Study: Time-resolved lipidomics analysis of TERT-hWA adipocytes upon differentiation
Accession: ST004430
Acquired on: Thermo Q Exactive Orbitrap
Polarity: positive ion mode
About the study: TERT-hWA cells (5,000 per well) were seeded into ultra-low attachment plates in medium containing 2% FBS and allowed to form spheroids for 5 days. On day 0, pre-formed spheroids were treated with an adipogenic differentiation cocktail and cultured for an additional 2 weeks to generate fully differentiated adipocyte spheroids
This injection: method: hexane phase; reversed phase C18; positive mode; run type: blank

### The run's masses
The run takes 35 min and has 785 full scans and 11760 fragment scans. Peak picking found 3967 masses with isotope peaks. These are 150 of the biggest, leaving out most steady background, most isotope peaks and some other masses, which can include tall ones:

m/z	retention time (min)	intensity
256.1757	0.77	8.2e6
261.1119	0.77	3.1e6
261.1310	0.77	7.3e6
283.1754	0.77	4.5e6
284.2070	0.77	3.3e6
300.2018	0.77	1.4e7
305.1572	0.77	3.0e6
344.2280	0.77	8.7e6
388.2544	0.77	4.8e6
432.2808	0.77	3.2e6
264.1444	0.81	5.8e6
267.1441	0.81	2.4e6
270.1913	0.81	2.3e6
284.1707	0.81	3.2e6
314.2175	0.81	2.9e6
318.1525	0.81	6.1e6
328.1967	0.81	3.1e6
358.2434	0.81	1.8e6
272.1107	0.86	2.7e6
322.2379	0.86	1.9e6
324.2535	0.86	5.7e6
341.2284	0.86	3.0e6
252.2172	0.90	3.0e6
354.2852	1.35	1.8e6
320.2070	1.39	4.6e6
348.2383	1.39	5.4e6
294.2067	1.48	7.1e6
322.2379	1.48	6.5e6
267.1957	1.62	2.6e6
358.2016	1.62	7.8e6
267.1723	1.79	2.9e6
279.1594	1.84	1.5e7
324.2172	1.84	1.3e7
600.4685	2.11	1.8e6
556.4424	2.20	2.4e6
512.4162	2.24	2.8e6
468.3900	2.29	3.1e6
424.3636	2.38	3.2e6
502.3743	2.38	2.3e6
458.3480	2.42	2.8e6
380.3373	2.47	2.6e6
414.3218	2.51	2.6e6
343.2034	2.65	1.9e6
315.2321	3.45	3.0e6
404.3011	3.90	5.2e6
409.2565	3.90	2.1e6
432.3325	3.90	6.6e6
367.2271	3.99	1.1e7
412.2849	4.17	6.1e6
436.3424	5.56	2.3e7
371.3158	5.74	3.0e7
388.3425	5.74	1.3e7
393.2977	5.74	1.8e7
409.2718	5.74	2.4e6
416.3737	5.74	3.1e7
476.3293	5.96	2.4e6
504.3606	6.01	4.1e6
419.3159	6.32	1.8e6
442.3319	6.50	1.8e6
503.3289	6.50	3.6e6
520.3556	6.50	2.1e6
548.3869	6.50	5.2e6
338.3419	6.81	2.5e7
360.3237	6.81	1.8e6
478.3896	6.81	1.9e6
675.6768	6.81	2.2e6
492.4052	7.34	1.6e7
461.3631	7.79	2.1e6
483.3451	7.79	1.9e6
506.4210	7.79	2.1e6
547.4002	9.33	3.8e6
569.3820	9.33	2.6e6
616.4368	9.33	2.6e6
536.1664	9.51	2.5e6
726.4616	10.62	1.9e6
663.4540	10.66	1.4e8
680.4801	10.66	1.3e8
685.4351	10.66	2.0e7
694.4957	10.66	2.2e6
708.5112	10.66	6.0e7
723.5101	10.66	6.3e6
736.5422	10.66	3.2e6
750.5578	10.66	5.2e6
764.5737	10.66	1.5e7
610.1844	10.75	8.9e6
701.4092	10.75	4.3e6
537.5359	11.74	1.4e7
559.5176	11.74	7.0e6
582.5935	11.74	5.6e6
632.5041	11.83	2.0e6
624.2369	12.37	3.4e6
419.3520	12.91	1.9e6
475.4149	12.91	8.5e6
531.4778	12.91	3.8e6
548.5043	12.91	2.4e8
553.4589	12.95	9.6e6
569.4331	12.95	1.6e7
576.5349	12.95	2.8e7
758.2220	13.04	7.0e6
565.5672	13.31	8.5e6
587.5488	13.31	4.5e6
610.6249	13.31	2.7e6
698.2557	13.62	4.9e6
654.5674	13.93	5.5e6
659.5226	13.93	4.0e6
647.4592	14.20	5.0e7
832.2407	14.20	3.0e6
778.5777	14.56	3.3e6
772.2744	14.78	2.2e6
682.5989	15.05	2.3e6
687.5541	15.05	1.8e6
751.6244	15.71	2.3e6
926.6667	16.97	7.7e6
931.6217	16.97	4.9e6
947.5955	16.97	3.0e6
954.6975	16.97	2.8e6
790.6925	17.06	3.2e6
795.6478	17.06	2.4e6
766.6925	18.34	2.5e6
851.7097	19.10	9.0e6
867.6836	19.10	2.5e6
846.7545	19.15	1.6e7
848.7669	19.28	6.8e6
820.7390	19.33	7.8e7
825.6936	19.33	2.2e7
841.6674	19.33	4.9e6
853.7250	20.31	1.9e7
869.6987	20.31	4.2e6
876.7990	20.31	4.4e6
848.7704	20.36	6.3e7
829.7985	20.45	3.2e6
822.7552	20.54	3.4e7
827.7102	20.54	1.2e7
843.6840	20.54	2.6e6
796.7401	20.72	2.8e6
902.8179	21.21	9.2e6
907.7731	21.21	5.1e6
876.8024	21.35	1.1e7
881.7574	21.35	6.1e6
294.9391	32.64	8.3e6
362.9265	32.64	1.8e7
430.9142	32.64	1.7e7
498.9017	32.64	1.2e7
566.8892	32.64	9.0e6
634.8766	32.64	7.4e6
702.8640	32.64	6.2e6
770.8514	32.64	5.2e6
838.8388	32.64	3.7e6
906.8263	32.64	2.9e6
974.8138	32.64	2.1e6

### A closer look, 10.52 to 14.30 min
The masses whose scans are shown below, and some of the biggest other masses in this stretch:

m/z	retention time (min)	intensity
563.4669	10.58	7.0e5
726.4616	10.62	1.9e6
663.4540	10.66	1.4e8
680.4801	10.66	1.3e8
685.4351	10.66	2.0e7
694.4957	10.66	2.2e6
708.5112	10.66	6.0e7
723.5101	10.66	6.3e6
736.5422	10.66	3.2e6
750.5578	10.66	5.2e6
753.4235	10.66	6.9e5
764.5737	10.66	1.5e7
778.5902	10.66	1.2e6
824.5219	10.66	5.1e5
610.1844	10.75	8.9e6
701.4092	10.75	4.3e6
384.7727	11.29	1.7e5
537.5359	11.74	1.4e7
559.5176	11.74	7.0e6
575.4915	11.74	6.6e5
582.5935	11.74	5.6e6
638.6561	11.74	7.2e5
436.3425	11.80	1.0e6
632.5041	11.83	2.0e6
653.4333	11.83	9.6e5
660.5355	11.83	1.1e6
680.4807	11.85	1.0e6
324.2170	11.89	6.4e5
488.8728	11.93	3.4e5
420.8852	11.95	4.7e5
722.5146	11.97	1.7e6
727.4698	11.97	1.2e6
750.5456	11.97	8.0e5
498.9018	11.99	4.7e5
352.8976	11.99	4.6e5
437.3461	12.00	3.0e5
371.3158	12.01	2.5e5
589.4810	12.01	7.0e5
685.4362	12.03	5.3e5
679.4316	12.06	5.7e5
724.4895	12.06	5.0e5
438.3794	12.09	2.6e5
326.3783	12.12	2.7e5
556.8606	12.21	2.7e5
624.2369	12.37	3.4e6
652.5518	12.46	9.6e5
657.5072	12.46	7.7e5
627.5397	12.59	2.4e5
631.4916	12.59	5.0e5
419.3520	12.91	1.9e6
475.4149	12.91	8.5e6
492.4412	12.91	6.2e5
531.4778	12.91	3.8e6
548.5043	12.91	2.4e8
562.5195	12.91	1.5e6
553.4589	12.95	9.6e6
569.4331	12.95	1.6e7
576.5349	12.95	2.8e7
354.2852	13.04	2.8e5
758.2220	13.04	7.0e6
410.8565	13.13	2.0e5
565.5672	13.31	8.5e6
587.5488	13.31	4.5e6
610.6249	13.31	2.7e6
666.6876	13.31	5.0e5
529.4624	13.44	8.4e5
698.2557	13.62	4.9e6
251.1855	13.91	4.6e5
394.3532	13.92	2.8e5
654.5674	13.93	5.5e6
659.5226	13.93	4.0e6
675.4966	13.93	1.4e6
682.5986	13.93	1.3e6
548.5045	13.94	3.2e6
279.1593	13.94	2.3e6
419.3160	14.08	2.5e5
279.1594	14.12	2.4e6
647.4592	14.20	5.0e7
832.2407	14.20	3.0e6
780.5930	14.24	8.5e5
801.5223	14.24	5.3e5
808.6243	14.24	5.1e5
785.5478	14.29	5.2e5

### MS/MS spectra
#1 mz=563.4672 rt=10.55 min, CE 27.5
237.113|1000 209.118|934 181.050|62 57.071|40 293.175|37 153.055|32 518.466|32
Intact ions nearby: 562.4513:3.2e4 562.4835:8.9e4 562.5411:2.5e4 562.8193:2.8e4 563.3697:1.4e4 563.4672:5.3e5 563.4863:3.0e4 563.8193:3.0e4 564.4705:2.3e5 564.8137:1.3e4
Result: Likely formula C35H62O5 ([M+H]+, ion C35H63O5+).
Peak formulas, by exact mass: m/z 181.050 C9H9O4+; m/z 209.118 C12H17O3+; m/z 237.113 C13H17O4+

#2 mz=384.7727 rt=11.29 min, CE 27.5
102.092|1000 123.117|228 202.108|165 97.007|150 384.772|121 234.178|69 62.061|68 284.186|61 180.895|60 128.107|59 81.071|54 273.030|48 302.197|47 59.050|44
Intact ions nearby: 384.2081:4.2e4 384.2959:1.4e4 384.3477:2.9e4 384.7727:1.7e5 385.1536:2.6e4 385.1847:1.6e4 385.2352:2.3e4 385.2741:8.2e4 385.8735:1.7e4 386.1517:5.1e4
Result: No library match. Formula: undetermined. By mass alone: 128.107 C7H14NO+, 123.117 C9H15+, 102.092 C5H12NO+.

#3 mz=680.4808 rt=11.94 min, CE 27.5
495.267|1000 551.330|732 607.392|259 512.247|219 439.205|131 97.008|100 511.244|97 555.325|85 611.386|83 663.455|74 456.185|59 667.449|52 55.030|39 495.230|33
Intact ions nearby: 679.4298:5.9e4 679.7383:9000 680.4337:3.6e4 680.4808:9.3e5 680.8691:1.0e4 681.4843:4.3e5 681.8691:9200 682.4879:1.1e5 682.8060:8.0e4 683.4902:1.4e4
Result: [M+NH4]+ of C42H63O4P; best candidate, uncertain: Tris(2,4-di-tert-butylphenyl)phosphate, CC(C)(C)c1ccc(OP(=O)(Oc2ccc(C(C)(C)C)cc2C(C)(C)C)Oc2ccc(C(C)(C)C)cc2C(C)(C)C)c(C(C)(C)C)c1. Class: Organic phosphoric acids and derivatives.
Ranked candidates for C42H63O4P [M+NH4]+: Tris(2,4-di-tert-butylphenyl)phosphate, CC(C)(C)c1ccc(OP(=O)(Oc2ccc(C(C)(C)C)cc2C(C)(C)C)Oc2ccc(C(C)(C)C)cc2C(C)(C)C)c(C(C)(C)C)c1 (63%); none of these (37%)
Peak formulas, by exact mass: m/z 439.205 C26H32O4P+; m/z 495.267 C30H40O4P+ (C12H27N lost); m/z 551.330 C34H48O4P+ (C8H19N lost); m/z 607.392 C38H56O4P+ (C4H11N lost); m/z 663.455 C42H64O4P+ (NH3 lost)

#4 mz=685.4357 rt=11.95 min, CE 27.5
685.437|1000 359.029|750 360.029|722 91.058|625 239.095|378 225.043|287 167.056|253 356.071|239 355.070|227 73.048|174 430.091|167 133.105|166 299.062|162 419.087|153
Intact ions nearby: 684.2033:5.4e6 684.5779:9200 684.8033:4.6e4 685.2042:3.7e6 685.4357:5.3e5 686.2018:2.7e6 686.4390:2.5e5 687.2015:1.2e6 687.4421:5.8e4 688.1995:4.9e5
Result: The ion is C42H63NaO4P+. Another ion of the same compound would help confirm this. The spectrum may be mixed.

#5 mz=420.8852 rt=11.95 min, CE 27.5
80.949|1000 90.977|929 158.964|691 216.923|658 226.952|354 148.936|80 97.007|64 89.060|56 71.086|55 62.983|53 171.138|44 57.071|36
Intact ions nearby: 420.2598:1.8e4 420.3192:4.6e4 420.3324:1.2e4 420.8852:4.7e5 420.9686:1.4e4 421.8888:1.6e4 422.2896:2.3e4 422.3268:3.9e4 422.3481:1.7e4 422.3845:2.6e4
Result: Likely inorganic or metal-containing ion.

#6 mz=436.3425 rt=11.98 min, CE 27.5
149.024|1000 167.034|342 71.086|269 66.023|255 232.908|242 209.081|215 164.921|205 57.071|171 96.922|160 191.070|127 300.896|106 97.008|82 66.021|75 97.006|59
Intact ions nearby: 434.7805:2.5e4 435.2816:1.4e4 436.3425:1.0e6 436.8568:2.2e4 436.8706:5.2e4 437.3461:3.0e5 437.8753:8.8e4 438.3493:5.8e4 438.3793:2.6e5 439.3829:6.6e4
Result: Tentatively Diisononyl phthalate, CC(C)CCCCCCOC(=O)c1ccccc1C(=O)OCCCCCCC(C)C or a related isomer (C26H42O4, [M+NH4]+). Class: Benzene and substituted derivatives.
Ranked candidates for C26H42O4 [M+NH4]+: Diisononyl phthalate, CC(C)CCCCCCOC(=O)c1ccccc1C(=O)OCCCCCCC(C)C (35%); Dinonyl phthalate, CCCCCCCCCOC(=O)c1ccccc1C(=O)OCCCCCCCCC (5%); CCCCCCCCCCOC(=O)c1ccccc1C(=O)OC(C)CCCC(C)C (4%); Octyl decyl phthalate, CCCCCCCCCCOC(=O)c1ccccc1C(=O)OCCCCCCCC (3%); none of these (53%)
Peak formulas, by exact mass: m/z 57.071 C4H9+; m/z 71.086 C5H11+; m/z 149.024 C8H5O3+; m/z 167.034 C8H7O4+; m/z 191.070 C11H11O3+; m/z 209.081 C11H13O4+

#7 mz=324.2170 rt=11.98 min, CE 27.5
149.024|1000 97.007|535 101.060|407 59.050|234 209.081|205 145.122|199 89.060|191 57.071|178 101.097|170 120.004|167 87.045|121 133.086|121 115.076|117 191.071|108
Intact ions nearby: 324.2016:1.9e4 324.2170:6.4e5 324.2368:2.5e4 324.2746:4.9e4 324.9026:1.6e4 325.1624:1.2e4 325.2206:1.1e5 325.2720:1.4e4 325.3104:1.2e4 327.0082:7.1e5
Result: Likely formula C18H26O4 ([M+NH4]+, ion C18H30NO4+). Class: Benzene and substituted derivatives.
Ranked candidates for C18H26O4 [M+NH4]+: 2-O-heptyl 1-O-propyl benzene-1,2-dicarboxylate, CCCCCCCOC(=O)c1ccccc1C(=O)OCCC (16%); CCCOC(=O)c1ccccc1C(=O)OC(C(C)C)C(C)C (6%); 4-O-heptyl 1-O-propyl benzene-1,4-dicarboxylate, CCCCCCCOC(=O)c1ccc(C(=O)OCCC)cc1 (5%); 3-O-heptyl 1-O-propyl benzene-1,3-dicarboxylate, CCCCCCCOC(=O)c1cccc(C(=O)OCCC)c1 (3%); none of these (70%)
Peak formulas, by exact mass: m/z 57.071 C4H9+; m/z 59.050 C3H7O+; m/z 87.045 C4H7O2+; m/z 101.060 C5H9O2+; m/z 101.097 C6H13O+; m/z 115.076 C6H11O2+; m/z 145.122 C8H17O2+ (C10H13NO2 lost); m/z 149.024 C8H5O3+; m/z 209.081 C11H13O4+ (C7H17N lost)

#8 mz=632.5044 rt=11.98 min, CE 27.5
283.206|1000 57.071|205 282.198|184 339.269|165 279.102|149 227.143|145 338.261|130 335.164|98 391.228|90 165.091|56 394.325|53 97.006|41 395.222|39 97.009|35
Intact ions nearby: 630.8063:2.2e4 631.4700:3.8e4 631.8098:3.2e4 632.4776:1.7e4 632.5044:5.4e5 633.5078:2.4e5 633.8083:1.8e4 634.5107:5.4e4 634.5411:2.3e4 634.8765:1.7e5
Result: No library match. Formula candidates: C42H66NO3+ 0.79. Assuming C42H66NO3+: fragments: 391.228 C26H31O3+, 339.269 C24H35O+, 335.164 C22H23O3+, 283.206 C20H27O+, 279.102 C18H15O3+, 227.143 C16H19O+, 165.091 C10H13O2+, 57.071 C4H9+.

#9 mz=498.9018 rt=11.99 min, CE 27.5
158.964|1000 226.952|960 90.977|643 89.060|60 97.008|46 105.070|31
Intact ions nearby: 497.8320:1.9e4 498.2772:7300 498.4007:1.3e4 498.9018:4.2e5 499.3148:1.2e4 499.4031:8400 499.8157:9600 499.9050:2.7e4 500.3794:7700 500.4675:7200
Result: Likely salt cluster ion.

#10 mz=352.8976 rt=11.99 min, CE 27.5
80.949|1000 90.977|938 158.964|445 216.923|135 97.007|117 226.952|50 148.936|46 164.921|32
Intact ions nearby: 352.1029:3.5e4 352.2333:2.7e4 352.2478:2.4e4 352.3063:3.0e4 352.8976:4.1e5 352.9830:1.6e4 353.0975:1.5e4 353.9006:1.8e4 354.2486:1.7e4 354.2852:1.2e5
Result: Likely inorganic or metal-containing ion.

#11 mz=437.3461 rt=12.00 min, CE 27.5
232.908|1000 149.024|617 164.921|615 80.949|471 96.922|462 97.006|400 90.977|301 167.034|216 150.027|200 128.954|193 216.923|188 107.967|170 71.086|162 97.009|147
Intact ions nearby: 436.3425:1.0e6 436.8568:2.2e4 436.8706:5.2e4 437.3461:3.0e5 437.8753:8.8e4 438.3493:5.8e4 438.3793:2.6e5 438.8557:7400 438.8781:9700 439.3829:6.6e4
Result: The ion is C26H46NO4+. What was isolated is the M+1 isotope of that ion.

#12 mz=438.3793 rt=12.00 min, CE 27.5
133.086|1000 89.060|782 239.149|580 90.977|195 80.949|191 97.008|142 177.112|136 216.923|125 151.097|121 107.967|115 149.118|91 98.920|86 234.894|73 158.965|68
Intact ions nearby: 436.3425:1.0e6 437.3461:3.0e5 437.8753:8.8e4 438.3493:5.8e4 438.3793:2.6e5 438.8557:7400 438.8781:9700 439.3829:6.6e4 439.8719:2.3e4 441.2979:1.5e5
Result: Likely formula C23H48O6 ([M+NH4]+, ion C23H52NO6+). Class: Organooxygen compounds.
Peak formulas, by exact mass: m/z 149.118 C7H17O3+; m/z 151.097 C6H15O4+; m/z 239.149 C10H23O6+ (C13H29N lost)

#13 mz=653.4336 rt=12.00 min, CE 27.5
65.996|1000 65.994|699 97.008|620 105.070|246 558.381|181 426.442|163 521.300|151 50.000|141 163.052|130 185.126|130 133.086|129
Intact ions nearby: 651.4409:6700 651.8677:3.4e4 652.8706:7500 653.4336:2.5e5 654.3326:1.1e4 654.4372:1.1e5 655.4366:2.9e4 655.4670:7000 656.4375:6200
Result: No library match. Formula: undetermined. By mass alone: 133.086 C6H13O3+, 105.070 C8H9+.

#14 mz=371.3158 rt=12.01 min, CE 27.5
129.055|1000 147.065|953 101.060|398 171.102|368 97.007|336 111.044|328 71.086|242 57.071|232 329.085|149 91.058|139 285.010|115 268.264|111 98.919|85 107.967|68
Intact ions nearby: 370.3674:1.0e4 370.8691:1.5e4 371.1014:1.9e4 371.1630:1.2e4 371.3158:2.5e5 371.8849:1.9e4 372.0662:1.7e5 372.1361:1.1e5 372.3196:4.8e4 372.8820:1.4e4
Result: [M+H]+ of C22H42O4; best candidate, uncertain: Di(2-ethylhexyl) adipate, CCCCC(CC)COC(=O)CCCCC(=O)OCC(CC)CCCC. Class: Fatty Acyls.
Ranked candidates for C22H42O4 [M+H]+: Di(2-ethylhexyl) adipate, CCCCC(CC)COC(=O)CCCCC(=O)OCC(CC)CCCC (66%); Dioctyl adipate, CCCCCCCCOC(=O)CCCCC(=O)OCCCCCCCC (8%); none of these (26%)
Peak formulas, by exact mass: m/z 57.071 C4H9+; m/z 71.086 C5H11+; m/z 101.060 C5H9O2+; m/z 111.044 C6H7O2+; m/z 129.055 C6H9O3+; m/z 147.065 C6H11O4+; m/z 171.102 C9H15O3+

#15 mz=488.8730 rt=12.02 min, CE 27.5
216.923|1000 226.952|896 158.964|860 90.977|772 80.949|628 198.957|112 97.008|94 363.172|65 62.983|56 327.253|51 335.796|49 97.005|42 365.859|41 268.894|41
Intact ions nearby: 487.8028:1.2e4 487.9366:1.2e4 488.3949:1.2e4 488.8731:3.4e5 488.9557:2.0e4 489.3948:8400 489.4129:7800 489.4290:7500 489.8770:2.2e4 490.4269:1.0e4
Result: Likely inorganic or metal-containing ion.

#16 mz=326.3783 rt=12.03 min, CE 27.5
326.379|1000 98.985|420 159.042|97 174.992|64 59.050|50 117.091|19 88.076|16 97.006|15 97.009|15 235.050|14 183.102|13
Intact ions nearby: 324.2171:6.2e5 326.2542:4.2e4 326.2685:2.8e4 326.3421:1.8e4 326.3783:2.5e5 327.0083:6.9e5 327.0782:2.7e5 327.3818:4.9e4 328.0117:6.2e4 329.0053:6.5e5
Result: Best ion formula, uncertain: C22H48N+. This spectrum alone may not be enough to confirm it.

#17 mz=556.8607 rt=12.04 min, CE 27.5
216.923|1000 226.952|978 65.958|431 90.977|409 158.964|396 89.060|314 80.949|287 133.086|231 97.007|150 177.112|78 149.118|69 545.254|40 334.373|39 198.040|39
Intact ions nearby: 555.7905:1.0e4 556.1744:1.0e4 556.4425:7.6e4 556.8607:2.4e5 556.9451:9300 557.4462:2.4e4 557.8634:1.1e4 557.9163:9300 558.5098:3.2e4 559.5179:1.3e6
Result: Likely inorganic or metal-containing ion.

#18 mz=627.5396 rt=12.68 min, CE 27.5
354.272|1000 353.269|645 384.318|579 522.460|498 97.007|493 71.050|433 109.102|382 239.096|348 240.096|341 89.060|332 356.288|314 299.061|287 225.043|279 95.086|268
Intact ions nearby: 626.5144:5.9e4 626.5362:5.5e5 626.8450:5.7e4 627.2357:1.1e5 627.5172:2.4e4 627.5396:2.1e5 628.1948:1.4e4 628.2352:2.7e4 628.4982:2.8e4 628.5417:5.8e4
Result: Best ion formula, uncertain: C37H72NO6+. What was isolated is the M+1 isotope of that ion.

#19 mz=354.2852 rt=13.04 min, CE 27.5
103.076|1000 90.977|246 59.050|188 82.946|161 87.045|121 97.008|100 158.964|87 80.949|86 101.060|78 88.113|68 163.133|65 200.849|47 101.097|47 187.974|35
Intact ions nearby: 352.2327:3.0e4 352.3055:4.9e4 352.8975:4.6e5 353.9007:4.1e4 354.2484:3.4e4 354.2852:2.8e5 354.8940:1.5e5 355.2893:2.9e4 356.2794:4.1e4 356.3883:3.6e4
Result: [M+NH4]+ of C17H36O6; best candidate, uncertain: CCCCOCCOCCOCOCCOCCOCCCC.
Ranked candidates for C17H36O6 [M+NH4]+: CCCCOCCOCCOCOCCOCCOCCCC (60%); none of these (40%)
Peak formulas, by exact mass: m/z 59.050 C3H7O+; m/z 87.045 C4H7O2+; m/z 101.060 C5H9O2+; m/z 101.097 C6H13O+; m/z 103.076 C5H11O2+; m/z 163.133 C8H19O3+ (C9H21NO3 lost)

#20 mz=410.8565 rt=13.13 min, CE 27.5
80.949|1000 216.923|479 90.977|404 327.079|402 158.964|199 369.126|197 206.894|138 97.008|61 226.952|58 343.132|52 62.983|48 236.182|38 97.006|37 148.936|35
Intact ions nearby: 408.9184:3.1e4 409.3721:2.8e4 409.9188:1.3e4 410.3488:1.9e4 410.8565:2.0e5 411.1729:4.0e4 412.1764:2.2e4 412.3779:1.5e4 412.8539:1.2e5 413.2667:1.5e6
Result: Likely salt cluster ion: C4H4O8Cl2Na7+.

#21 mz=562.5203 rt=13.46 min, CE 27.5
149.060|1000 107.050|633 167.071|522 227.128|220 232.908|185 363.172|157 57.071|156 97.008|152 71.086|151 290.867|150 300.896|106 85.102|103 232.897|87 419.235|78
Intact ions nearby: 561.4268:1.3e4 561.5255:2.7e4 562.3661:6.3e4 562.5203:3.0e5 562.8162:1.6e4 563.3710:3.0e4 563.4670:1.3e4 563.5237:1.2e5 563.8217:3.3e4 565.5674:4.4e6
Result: Likely formula C36H64O3 ([M+NH4]+, ion C36H68NO3+). Class: Fatty Acyls.
Ranked candidates for C36H64O3 [M+NH4]+: CCCCCCCCCCCCCCCCCCCCCCCCCCCOC(=O)CCc1ccc(O)cc1 (in silico) (9%); nonadecyl 3-(3,5-ditert-butyl-4-hydroxyphenyl)propanoate, CCCCCCCCCCCCCCCCCCCOC(=O)CCc1cc(C(C)(C)C)c(O)c(C(C)(C)C)c1 (in silico) (4%); CCCCCCCCCCCCCCCCCCOC(=O)CCc1cc(C(C)(C)C)c(O)c(C(C)(C)CC)c1 (3%); CCCCCCCCCCCCCCCCCC(C)OC(=O)CCc1cc(C(C)(C)C)c(O)c(C(C)(C)C)c1 (3%); none of these (81%)
Peak formulas, by exact mass: m/z 57.071 C4H9+; m/z 71.086 C5H11+; m/z 85.102 C6H13+; m/z 107.050 C7H7O+; m/z 149.060 C9H9O2+; m/z 167.071 C9H11O3+

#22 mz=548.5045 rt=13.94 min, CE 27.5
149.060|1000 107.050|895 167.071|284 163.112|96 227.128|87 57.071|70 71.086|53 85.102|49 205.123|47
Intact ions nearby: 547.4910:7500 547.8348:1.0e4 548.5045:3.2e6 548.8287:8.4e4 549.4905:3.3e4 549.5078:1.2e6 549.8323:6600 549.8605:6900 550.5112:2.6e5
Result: The ion is C35H66NO3+. Class: Fatty Acyls.
Peak formulas, by exact mass: m/z 57.071 C4H9+; m/z 71.086 C5H11+; m/z 85.102 C6H13+; m/z 107.050 C7H7O+; m/z 149.060 C9H9O2+; m/z 163.112 C11H15O+; m/z 167.071 C9H11O3+; m/z 205.123 C13H17O2+

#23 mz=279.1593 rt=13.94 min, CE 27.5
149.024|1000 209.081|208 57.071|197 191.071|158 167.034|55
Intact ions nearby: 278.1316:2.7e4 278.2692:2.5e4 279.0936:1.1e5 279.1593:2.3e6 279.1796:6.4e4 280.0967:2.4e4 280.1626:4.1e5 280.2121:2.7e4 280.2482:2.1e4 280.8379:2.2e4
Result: Likely formula C16H22O4 ([M+H]+, ion C16H23O4+). Class: Benzene and substituted derivatives.
Ranked candidates for C16H22O4 [M+H]+: 2-O-pentan-2-yl 1-O-propyl benzene-1,2-dicarboxylate, CCCOC(=O)c1ccccc1C(=O)OC(C)CCC (6%); Dibutyl phthalate, CCCCOC(=O)c1ccccc1C(=O)OCCCC (4%); Diisobutyl phthalate, CC(C)COC(=O)c1ccccc1C(=O)OCC(C)C (3%); none of these (87%)
Peak formulas, by exact mass: m/z 57.071 C4H9+; m/z 149.024 C8H5O3+ (C8H18O lost); m/z 167.034 C8H7O4+ (C8H16 lost); m/z 191.071 C11H11O3+ (C5H12O lost); m/z 209.081 C11H13O4+ (C5H10 lost)

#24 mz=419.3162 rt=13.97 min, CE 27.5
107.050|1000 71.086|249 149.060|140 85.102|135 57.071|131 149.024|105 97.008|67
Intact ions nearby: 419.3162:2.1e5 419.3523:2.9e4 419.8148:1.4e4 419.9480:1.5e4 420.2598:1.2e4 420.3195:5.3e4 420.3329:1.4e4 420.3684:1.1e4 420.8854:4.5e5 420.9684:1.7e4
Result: Likely formula C26H42O4 ([M+H]+, ion C26H43O4+).
Peak formulas, by exact mass: m/z 57.071 C4H9+; m/z 71.086 C5H11+; m/z 85.102 C6H13+; m/z 107.050 C7H7O+; m/z 149.024 C8H5O3+; m/z 149.060 C9H9O2+

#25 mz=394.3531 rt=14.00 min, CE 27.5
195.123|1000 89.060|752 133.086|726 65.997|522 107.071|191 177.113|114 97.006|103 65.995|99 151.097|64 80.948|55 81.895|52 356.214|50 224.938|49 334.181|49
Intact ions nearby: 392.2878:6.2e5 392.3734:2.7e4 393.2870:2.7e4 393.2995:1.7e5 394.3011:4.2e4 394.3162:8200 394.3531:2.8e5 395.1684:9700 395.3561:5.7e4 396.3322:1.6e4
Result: Likely formula C21H44O5 ([M+NH4]+, ion C21H48NO5+). Class: Organooxygen compounds.
Ranked candidates for C21H44O5 [M+NH4]+: 2-[2-[2-(2-tridecoxyethoxy)ethoxy]ethoxy]ethanol, CCCCCCCCCCCCCOCCOCCOCCOCCO (13%); 2-[2-[2-(2-tridecan-7-yloxyethoxy)ethoxy]ethoxy]ethanol, CCCCCCC(CCCCCC)OCCOCCOCCOCCO (6%); CCCCCCCCCCCC(C)OCCOCCOCCOCCO (in silico) (4%); none of these (77%)
Peak formulas, by exact mass: m/z 107.071 C4H11O3+; m/z 151.097 C6H15O4+; m/z 195.123 C8H19O5+ (C13H29N lost)

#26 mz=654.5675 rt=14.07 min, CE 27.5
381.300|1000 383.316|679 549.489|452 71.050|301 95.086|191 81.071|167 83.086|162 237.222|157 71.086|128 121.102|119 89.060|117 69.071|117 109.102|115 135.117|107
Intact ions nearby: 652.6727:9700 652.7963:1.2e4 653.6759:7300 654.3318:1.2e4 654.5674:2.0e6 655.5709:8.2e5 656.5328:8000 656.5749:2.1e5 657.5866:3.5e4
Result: Likely formula C39H72O6 ([M+NH4]+, ion C39H76NO6+). Class: Glycerolipids.
Peak formulas, by exact mass: m/z 69.071 C5H9+; m/z 71.050 C4H7O+; m/z 71.086 C5H11+; m/z 81.071 C6H9+; m/z 83.086 C6H11+; m/z 95.086 C7H11+; m/z 109.102 C8H13+; m/z 121.102 C9H13+; m/z 135.117 C10H15+; m/z 237.222 C16H29O+; m/z 381.300 C23H41O4+; m/z 383.316 C23H43O4+; m/z 549.489 C35H65O4+ (C4H11NO2 lost)

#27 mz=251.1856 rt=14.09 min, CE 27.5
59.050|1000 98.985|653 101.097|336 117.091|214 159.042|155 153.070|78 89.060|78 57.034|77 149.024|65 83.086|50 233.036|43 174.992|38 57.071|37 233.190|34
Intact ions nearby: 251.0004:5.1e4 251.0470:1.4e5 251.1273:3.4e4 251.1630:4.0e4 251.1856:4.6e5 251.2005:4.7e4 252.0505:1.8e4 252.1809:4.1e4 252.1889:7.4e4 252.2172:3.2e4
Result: Likely formula C12H26O5 ([M+H]+, ion C12H27O5+). Class: Organooxygen compounds.
Ranked candidates for C12H26O5 [M+H]+: Tetrapropylene glycol, CC(O)COC(C)COC(C)COC(C)CO (31%); 1-[2-[2-(2-hydroxypropoxy)propoxy]propoxy]propan-2-ol, CC(O)COCC(C)OCC(C)OCC(C)O (6%); 3-[3-[3-(3-hydroxypropoxy)propoxy]propoxy]propan-1-ol, OCCCOCCCOCCCOCCCO (5%); CC(O)COC(C)COCC(C)OCC(C)O (3%); none of these (55%)
Peak formulas, by exact mass: m/z 57.034 C3H5O+; m/z 59.050 C3H7O+ (C9H20O4 lost); m/z 83.086 C6H11+; m/z 89.060 C4H9O2+ (C8H18O3 lost); m/z 101.097 C6H13O+ (C6H14O4 lost); m/z 117.091 C6H13O2+ (C6H14O3 lost)

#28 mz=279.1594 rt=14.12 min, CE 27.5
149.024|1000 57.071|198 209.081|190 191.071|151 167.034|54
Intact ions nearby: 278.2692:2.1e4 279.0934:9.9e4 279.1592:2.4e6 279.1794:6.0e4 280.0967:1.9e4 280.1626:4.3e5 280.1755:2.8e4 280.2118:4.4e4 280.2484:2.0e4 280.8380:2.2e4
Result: Likely formula C16H22O4 ([M+H]+, ion C16H23O4+). Class: Benzene and substituted derivatives.
Ranked candidates for C16H22O4 [M+H]+: 2-O-pentan-2-yl 1-O-propyl benzene-1,2-dicarboxylate, CCCOC(=O)c1ccccc1C(=O)OC(C)CCC (6%); Dibutyl phthalate, CCCCOC(=O)c1ccccc1C(=O)OCCCC (4%); Diisobutyl phthalate, CC(C)COC(=O)c1ccccc1C(=O)OCC(C)C (3%); none of these (87%)
Peak formulas, by exact mass: m/z 57.071 C4H9+; m/z 149.024 C8H5O3+ (C8H18O lost); m/z 167.034 C8H7O4+ (C8H16 lost); m/z 191.071 C11H11O3+ (C5H12O lost); m/z 209.081 C11H13O4+ (C5H10 lost)

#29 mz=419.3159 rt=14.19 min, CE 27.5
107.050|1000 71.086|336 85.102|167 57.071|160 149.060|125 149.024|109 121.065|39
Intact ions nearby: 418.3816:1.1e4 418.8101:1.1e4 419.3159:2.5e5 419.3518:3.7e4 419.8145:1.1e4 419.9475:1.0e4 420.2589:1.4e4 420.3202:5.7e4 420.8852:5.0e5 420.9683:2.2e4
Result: Likely formula C26H42O4 ([M+H]+, ion C26H43O4+).
Peak formulas, by exact mass: m/z 57.071 C4H9+; m/z 71.086 C5H11+; m/z 85.102 C6H13+; m/z 107.050 C7H7O+; m/z 149.024 C8H5O3+; m/z 149.060 C9H9O2+

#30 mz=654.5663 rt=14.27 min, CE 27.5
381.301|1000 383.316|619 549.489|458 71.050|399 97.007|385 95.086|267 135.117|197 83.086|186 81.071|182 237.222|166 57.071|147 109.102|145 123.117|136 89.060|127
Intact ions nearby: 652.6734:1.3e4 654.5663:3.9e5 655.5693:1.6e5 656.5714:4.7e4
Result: Likely formula C39H72O6 ([M+NH4]+, ion C39H76NO6+). Class: Glycerolipids.
Peak formulas, by exact mass: m/z 57.071 C4H9+; m/z 71.050 C4H7O+; m/z 81.071 C6H9+; m/z 83.086 C6H11+; m/z 95.086 C7H11+; m/z 109.102 C8H13+; m/z 123.117 C9H15+; m/z 135.117 C10H15+; m/z 237.222 C16H29O+; m/z 381.301 C23H41O4+; m/z 383.316 C23H43O4+; m/z 549.489 C35H65O4+ (C4H11NO2 lost)

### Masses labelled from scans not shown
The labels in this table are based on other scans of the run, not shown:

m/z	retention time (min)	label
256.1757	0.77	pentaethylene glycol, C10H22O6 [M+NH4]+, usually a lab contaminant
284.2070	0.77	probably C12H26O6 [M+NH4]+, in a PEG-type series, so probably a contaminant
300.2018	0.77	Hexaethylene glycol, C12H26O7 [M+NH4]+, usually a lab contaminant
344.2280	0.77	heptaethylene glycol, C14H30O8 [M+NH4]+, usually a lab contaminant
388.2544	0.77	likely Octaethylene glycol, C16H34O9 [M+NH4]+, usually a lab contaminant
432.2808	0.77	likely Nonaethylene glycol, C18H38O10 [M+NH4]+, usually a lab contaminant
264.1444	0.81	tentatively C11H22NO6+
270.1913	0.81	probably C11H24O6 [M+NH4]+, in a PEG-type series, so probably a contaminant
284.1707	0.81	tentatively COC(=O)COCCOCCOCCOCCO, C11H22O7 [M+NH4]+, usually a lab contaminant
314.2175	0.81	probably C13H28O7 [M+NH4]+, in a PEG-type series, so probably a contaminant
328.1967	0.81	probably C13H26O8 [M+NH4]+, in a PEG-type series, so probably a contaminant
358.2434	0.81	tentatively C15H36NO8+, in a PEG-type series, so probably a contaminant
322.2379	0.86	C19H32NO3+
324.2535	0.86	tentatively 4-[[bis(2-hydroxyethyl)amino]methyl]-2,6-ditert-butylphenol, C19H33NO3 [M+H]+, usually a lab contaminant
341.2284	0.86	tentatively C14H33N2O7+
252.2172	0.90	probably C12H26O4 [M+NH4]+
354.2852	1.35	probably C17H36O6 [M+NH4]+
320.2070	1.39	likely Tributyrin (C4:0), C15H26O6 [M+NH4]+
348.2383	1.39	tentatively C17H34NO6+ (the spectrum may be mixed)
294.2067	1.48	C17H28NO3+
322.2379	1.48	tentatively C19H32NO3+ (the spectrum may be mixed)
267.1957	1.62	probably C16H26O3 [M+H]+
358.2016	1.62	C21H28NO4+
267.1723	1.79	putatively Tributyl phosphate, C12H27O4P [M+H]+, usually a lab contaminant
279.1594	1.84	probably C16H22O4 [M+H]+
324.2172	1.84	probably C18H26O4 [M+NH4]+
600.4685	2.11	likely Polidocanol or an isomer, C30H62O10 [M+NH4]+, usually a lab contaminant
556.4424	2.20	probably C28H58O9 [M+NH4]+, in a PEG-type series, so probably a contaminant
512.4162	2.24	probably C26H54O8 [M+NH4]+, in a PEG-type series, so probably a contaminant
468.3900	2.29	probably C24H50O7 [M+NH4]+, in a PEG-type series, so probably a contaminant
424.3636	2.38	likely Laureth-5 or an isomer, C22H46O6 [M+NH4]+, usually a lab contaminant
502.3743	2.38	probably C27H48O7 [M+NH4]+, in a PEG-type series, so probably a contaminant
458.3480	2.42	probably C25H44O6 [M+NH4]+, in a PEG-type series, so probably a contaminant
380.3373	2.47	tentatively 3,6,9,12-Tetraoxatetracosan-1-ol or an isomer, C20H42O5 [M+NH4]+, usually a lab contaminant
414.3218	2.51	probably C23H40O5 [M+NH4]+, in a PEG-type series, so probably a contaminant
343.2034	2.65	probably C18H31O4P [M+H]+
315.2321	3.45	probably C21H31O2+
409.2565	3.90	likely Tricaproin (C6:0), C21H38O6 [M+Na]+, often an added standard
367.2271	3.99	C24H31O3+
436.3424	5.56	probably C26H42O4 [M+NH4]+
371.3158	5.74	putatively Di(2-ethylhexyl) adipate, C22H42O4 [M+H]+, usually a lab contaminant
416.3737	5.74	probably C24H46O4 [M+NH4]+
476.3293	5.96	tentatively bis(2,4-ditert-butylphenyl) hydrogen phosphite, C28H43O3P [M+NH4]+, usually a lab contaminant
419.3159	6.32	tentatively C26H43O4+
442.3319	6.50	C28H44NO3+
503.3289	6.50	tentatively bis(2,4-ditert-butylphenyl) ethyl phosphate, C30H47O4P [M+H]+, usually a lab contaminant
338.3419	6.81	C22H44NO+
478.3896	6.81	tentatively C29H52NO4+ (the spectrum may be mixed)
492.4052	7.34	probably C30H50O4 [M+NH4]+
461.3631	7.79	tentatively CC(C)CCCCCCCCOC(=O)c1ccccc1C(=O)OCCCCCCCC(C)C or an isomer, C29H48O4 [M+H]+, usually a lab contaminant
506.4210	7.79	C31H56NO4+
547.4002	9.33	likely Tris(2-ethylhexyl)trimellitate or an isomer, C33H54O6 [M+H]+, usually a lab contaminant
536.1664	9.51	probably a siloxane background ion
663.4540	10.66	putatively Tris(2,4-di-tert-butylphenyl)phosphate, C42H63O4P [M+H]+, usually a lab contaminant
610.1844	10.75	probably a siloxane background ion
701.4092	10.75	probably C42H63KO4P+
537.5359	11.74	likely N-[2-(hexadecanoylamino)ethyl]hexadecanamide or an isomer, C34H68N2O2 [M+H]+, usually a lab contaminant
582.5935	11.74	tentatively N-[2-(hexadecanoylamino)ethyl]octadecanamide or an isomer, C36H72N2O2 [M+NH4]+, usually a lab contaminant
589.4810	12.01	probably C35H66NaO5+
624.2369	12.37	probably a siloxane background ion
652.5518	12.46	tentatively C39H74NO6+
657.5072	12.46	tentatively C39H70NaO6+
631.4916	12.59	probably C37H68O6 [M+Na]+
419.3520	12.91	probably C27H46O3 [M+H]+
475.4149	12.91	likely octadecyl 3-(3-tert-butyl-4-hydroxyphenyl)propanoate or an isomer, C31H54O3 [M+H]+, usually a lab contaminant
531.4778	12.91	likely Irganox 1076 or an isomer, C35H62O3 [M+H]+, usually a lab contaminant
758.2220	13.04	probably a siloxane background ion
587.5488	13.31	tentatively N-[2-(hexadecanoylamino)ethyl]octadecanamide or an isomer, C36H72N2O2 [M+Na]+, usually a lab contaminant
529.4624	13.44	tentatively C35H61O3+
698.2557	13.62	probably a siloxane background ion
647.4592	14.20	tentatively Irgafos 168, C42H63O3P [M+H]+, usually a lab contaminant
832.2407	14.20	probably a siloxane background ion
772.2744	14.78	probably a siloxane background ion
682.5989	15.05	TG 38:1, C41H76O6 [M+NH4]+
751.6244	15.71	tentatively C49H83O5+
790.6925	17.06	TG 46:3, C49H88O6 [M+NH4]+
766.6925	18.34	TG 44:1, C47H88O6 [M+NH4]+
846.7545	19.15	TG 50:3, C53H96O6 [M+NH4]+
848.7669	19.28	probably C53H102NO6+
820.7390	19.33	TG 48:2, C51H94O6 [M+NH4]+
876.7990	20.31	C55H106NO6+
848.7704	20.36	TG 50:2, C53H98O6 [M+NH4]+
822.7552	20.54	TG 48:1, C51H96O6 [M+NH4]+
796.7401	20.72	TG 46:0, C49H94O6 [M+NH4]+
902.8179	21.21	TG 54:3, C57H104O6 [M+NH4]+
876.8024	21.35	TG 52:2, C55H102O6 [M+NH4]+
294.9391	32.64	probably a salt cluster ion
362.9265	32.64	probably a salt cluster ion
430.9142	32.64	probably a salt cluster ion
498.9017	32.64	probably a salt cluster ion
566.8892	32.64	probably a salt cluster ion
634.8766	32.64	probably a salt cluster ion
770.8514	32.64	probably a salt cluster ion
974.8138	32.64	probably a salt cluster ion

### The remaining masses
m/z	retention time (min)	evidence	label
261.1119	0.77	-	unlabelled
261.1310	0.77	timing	probably [M+Na]+ of the molecule that gives 256.1757 (pentaethylene glycol), usually a lab contaminant
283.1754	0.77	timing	probably [M+H]+ of the molecule that gives 300.2018 (Hexaethylene glycol), usually a lab contaminant
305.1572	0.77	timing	probably [M+Na]+ of the molecule that gives 300.2018 (Hexaethylene glycol), usually a lab contaminant
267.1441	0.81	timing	probably [M+H]+ of the molecule that gives 284.1707 (tentatively COC(=O)COCCOCCOCCOCCO), usually a lab contaminant
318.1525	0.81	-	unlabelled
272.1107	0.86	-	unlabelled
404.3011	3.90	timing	probably [M+NH4]+ of the molecule that gives 409.2565 (likely Tricaproin (C6:0)), often an added standard
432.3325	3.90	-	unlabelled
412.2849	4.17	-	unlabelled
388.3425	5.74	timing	probably [M+NH4]+ of the molecule that gives 371.3158 (putatively Di(2-ethylhexyl) adipate), usually a lab contaminant
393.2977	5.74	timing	probably [M+Na]+ of the molecule that gives 371.3158 (putatively Di(2-ethylhexyl) adipate), usually a lab contaminant
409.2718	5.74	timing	probably [M+K]+ of the molecule that gives 371.3158 (putatively Di(2-ethylhexyl) adipate), usually a lab contaminant
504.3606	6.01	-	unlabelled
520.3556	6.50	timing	probably [M+NH4]+ of the molecule that gives 503.3289 (tentatively bis(2,4-ditert-butylphenyl) ethyl phosphate), usually a lab contaminant
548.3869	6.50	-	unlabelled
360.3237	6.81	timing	probably [M+Na]+ of the molecule that gives 338.3419 (C22H43NO)
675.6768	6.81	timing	probably [2M+H]+ of the molecule that gives 338.3419 (C22H43NO)
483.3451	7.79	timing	probably [M+Na]+ of the molecule that gives 461.3631 (C29H48O4), usually a lab contaminant
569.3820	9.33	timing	probably [M+Na]+ of the molecule that gives 547.4002 (likely Tris(2-ethylhexyl)trimellitate or an isomer), usually a lab contaminant
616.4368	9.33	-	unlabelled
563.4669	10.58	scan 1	probably C35H62O5 [M+H]+
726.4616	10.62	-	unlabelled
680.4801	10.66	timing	probably [M+NH4]+ of the molecule that gives 663.4540 (putatively Tris(2,4-di-tert-butylphenyl)phosphate), usually a lab contaminant
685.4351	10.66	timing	probably [M+Na]+ of the molecule that gives 663.4540 (putatively Tris(2,4-di-tert-butylphenyl)phosphate), usually a lab contaminant
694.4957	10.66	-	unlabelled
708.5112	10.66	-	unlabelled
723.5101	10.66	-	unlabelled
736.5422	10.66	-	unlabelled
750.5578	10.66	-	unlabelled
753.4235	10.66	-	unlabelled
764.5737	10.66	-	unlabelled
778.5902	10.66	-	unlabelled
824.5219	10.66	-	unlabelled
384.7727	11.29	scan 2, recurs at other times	unlabelled (perhaps background, or a peak's tail)
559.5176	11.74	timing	probably [M+Na]+ of the molecule that gives 537.5359 (likely N-[2-(hexadecanoylamino)ethyl]hexadecanamide or an isomer), usually a lab contaminant
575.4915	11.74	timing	probably [M+K]+ of the molecule that gives 537.5359 (likely N-[2-(hexadecanoylamino)ethyl]hexadecanamide or an isomer), usually a lab contaminant
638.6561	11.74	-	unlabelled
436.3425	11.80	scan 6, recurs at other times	tentatively Diisononyl phthalate or an isomer, C26H42O4 [M+NH4]+, usually a lab contaminant (perhaps background, or a peak's tail)
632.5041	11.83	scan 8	unlabelled
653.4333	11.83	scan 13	unlabelled
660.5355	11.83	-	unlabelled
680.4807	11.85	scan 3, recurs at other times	tentatively Tris(2,4-di-tert-butylphenyl)phosphate, C42H63O4P [M+NH4]+, usually a lab contaminant (perhaps background, or a peak's tail)
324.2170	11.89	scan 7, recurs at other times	probably C18H26O4 [M+NH4]+ (perhaps background, or a peak's tail)
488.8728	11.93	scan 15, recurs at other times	probably an inorganic or metal-containing ion (perhaps background, or a peak's tail)
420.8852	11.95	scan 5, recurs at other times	probably an inorganic or metal-containing ion (perhaps background, or a peak's tail)
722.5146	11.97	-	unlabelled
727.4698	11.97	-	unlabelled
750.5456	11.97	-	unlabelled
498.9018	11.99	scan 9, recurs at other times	probably a salt cluster ion (perhaps background, or a peak's tail)
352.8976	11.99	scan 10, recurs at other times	probably an inorganic or metal-containing ion (perhaps background, or a peak's tail)
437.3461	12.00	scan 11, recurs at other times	perhaps an isotope peak of C26H46NO4+ (perhaps background, or a peak's tail)
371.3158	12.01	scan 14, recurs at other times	tentatively Di(2-ethylhexyl) adipate, C22H42O4 [M+H]+, usually a lab contaminant (perhaps background, or a peak's tail)
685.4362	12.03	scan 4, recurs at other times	probably C42H63NaO4P+ (the spectrum may be mixed) (perhaps background, or a peak's tail)
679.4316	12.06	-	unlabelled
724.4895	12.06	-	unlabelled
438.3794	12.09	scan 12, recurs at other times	probably C23H48O6 [M+NH4]+ (perhaps background, or a peak's tail)
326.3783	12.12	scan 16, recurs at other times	tentatively C22H48N+ (perhaps background, or a peak's tail)
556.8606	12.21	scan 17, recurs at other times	probably an inorganic or metal-containing ion (perhaps background, or a peak's tail)
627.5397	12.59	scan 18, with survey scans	probably an isotope peak of 626.5361
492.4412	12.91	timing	probably [M+NH4]+ of the molecule that gives 475.4149 (C31H54O3), usually a lab contaminant
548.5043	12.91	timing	probably [M+NH4]+ of the molecule that gives 531.4778 (likely Irganox 1076 or an isomer), usually a lab contaminant
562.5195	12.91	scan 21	probably C36H64O3 [M+NH4]+
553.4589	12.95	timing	probably [M+Na]+ of the molecule that gives 531.4778 (likely Irganox 1076 or an isomer), usually a lab contaminant
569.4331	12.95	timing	probably [M+K]+ of the molecule that gives 531.4778 (likely Irganox 1076 or an isomer), usually a lab contaminant
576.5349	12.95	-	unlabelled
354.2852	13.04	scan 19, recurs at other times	tentatively CCCCOCCOCCOCOCCOCCOCCCC, C17H36O6 [M+NH4]+, usually a lab contaminant (perhaps background, or a peak's tail)
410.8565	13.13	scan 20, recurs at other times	probably a salt cluster ion (perhaps background, or a peak's tail)
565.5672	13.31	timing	probably [M+H]+ of the molecule that gives 587.5488 (tentatively N-[2-(hexadecanoylamino)ethyl]octadecanamide or an isomer), usually a lab contaminant
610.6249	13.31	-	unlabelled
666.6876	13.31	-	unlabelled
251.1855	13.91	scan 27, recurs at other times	probably C12H26O5 [M+H]+ (perhaps background, or a peak's tail)
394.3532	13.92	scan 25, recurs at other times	probably C21H44O5 [M+NH4]+ (perhaps background, or a peak's tail)
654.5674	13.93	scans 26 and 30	probably C39H72O6 [M+NH4]+
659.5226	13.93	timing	probably [M+Na]+ of the molecule that gives 654.5674 (C39H72O6)
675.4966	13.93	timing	probably [M+K]+ of the molecule that gives 654.5674 (C39H72O6)
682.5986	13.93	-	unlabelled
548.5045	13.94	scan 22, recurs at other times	C35H66NO3+ (perhaps background, or a peak's tail)
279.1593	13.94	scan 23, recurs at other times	probably C16H22O4 [M+H]+ (perhaps background, or a peak's tail)
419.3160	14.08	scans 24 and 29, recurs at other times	probably C26H42O4 [M+H]+ (perhaps background, or a peak's tail)
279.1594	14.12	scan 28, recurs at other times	probably C16H22O4 [M+H]+ (perhaps background, or a peak's tail)
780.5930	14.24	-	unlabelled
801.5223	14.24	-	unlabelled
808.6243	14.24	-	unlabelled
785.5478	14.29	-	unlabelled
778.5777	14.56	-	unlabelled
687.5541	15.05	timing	probably [M+Na]+ of the molecule that gives 682.5989 (TG 38:1)
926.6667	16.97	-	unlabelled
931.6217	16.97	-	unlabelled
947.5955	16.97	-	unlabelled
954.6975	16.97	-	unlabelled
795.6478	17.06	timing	probably [M+Na]+ of the molecule that gives 790.6925 (TG 46:3)
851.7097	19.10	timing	probably [M+Na]+ of the molecule that gives 846.7545 (TG 50:3)
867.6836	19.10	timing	probably [M+K]+ of the molecule that gives 846.7545 (TG 50:3)
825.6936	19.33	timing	probably [M+Na]+ of the molecule that gives 820.7390 (TG 48:2)
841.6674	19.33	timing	probably [M+K]+ of the molecule that gives 820.7390 (TG 48:2)
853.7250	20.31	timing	probably [M+Na]+ of the molecule that gives 848.7704 (TG 50:2)
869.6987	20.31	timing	probably [M+K]+ of the molecule that gives 848.7704 (TG 50:2)
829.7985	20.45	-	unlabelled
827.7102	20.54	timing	probably [M+Na]+ of the molecule that gives 822.7552 (TG 48:1)
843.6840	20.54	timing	probably [M+K]+ of the molecule that gives 822.7552 (TG 48:1)
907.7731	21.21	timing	probably [M+Na]+ of the molecule that gives 902.8179 (TG 54:3)
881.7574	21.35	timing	probably [M+Na]+ of the molecule that gives 876.8024 (TG 52:2)
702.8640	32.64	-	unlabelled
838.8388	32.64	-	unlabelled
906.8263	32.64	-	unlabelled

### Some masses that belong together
- At 0.77 min, 3 masses probably come from one molecule, Hexaethylene glycol (C12H26O7), usually a lab contaminant: 300.2018 [M+NH4]+, 283.1754 [M+H]+ and 305.1572 [M+Na]+.
- At 0.77 min, 2 masses probably come from one molecule, pentaethylene glycol (C10H22O6), usually a lab contaminant: 256.1757 [M+NH4]+ and 261.1310 [M+Na]+.
- At 0.81 min, 2 masses probably come from one molecule, tentatively COC(=O)COCCOCCOCCOCCO (C11H22O7), usually a lab contaminant: 284.1707 [M+NH4]+ and 267.1441 [M+H]+.
- At 3.90 min, 2 masses probably come from one molecule, likely Tricaproin (C6:0) (C21H38O6), often an added standard: 409.2565 [M+Na]+ and 404.3011 [M+NH4]+.
- At 5.74 min, 4 masses probably come from one molecule, putatively Di(2-ethylhexyl) adipate (C22H42O4), usually a lab contaminant: 371.3158 [M+H]+, 393.2977 [M+Na]+, 388.3425 [M+NH4]+ and 409.2718 [M+K]+.
- At 6.50 min, 2 masses probably come from one molecule, tentatively bis(2,4-ditert-butylphenyl) ethyl phosphate (C30H47O4P), usually a lab contaminant: 503.3289 [M+H]+ and 520.3556 [M+NH4]+.
- At 6.81 min, 3 masses probably come from one molecule, C22H43NO: 338.3419 [M+H]+, 360.3237 [M+Na]+ and 675.6768 [2M+H]+.
- At 7.79 min, 2 masses probably come from one molecule, tentatively CC(C)CCCCCCCCOC(=O)c1ccccc1C(=O)OCCCCCCCC(C)C or an isomer (C29H48O4), usually a lab contaminant: 461.3631 [M+H]+ and 483.3451 [M+Na]+.
- At 9.33 min, 2 masses probably come from one molecule, likely Tris(2-ethylhexyl)trimellitate or an isomer (C33H54O6), usually a lab contaminant: 547.4002 [M+H]+ and 569.3820 [M+Na]+.
- At 10.66 min, 3 masses probably come from one molecule, putatively Tris(2,4-di-tert-butylphenyl)phosphate (C42H63O4P), usually a lab contaminant: 663.4540 [M+H]+, 685.4351 [M+Na]+ and 680.4801 [M+NH4]+.
- At 11.74 min, 3 masses probably come from one molecule, likely N-[2-(hexadecanoylamino)ethyl]hexadecanamide or an isomer (C34H68N2O2), usually a lab contaminant: 537.5359 [M+H]+, 559.5176 [M+Na]+ and 575.4915 [M+K]+.
- At 12.91 min, 2 masses probably come from one molecule, likely octadecyl 3-(3-tert-butyl-4-hydroxyphenyl)propanoate or an isomer (C31H54O3), usually a lab contaminant: 475.4149 [M+H]+ and 492.4412 [M+NH4]+.
- At 12.91 min, 4 masses probably come from one molecule, likely Irganox 1076 or an isomer (C35H62O3), usually a lab contaminant: 531.4778 [M+H]+, 553.4589 [M+Na]+, 548.5043 [M+NH4]+ and 569.4331 [M+K]+.
- At 13.31 min, 2 masses probably come from one molecule, tentatively N-[2-(hexadecanoylamino)ethyl]octadecanamide or an isomer (C36H72N2O2), usually a lab contaminant: 587.5488 [M+Na]+ and 565.5672 [M+H]+.
- At 13.93 min, 3 masses probably come from one molecule, C39H72O6: 654.5674 [M+NH4]+, 659.5226 [M+Na]+ and 675.4966 [M+K]+.
- At 15.05 min, 2 masses probably come from one molecule, TG 38:1 (C41H76O6): 682.5989 [M+NH4]+ and 687.5541 [M+Na]+.
- At 17.06 min, 2 masses probably come from one molecule, TG 46:3 (C49H88O6): 790.6925 [M+NH4]+ and 795.6478 [M+Na]+.
- At 19.15 min, 3 masses probably come from one molecule, TG 50:3 (C53H96O6): 846.7545 [M+NH4]+, 851.7097 [M+Na]+ and 867.6836 [M+K]+.
- At 19.33 min, 3 masses probably come from one molecule, TG 48:2 (C51H94O6): 820.7390 [M+NH4]+, 825.6936 [M+Na]+ and 841.6674 [M+K]+.
- At 20.36 min, 3 masses probably come from one molecule, TG 50:2 (C53H98O6): 848.7704 [M+NH4]+, 853.7250 [M+Na]+ and 869.6987 [M+K]+.
- At 20.54 min, 3 masses probably come from one molecule, TG 48:1 (C51H96O6): 822.7552 [M+NH4]+, 827.7102 [M+Na]+ and 843.6840 [M+K]+.
- At 21.21 min, 2 masses probably come from one molecule, TG 54:3 (C57H104O6): 902.8179 [M+NH4]+ and 907.7731 [M+Na]+.
- At 21.35 min, 2 masses probably come from one molecule, TG 52:2 (C55H102O6): 876.8024 [M+NH4]+ and 881.7574 [M+Na]+.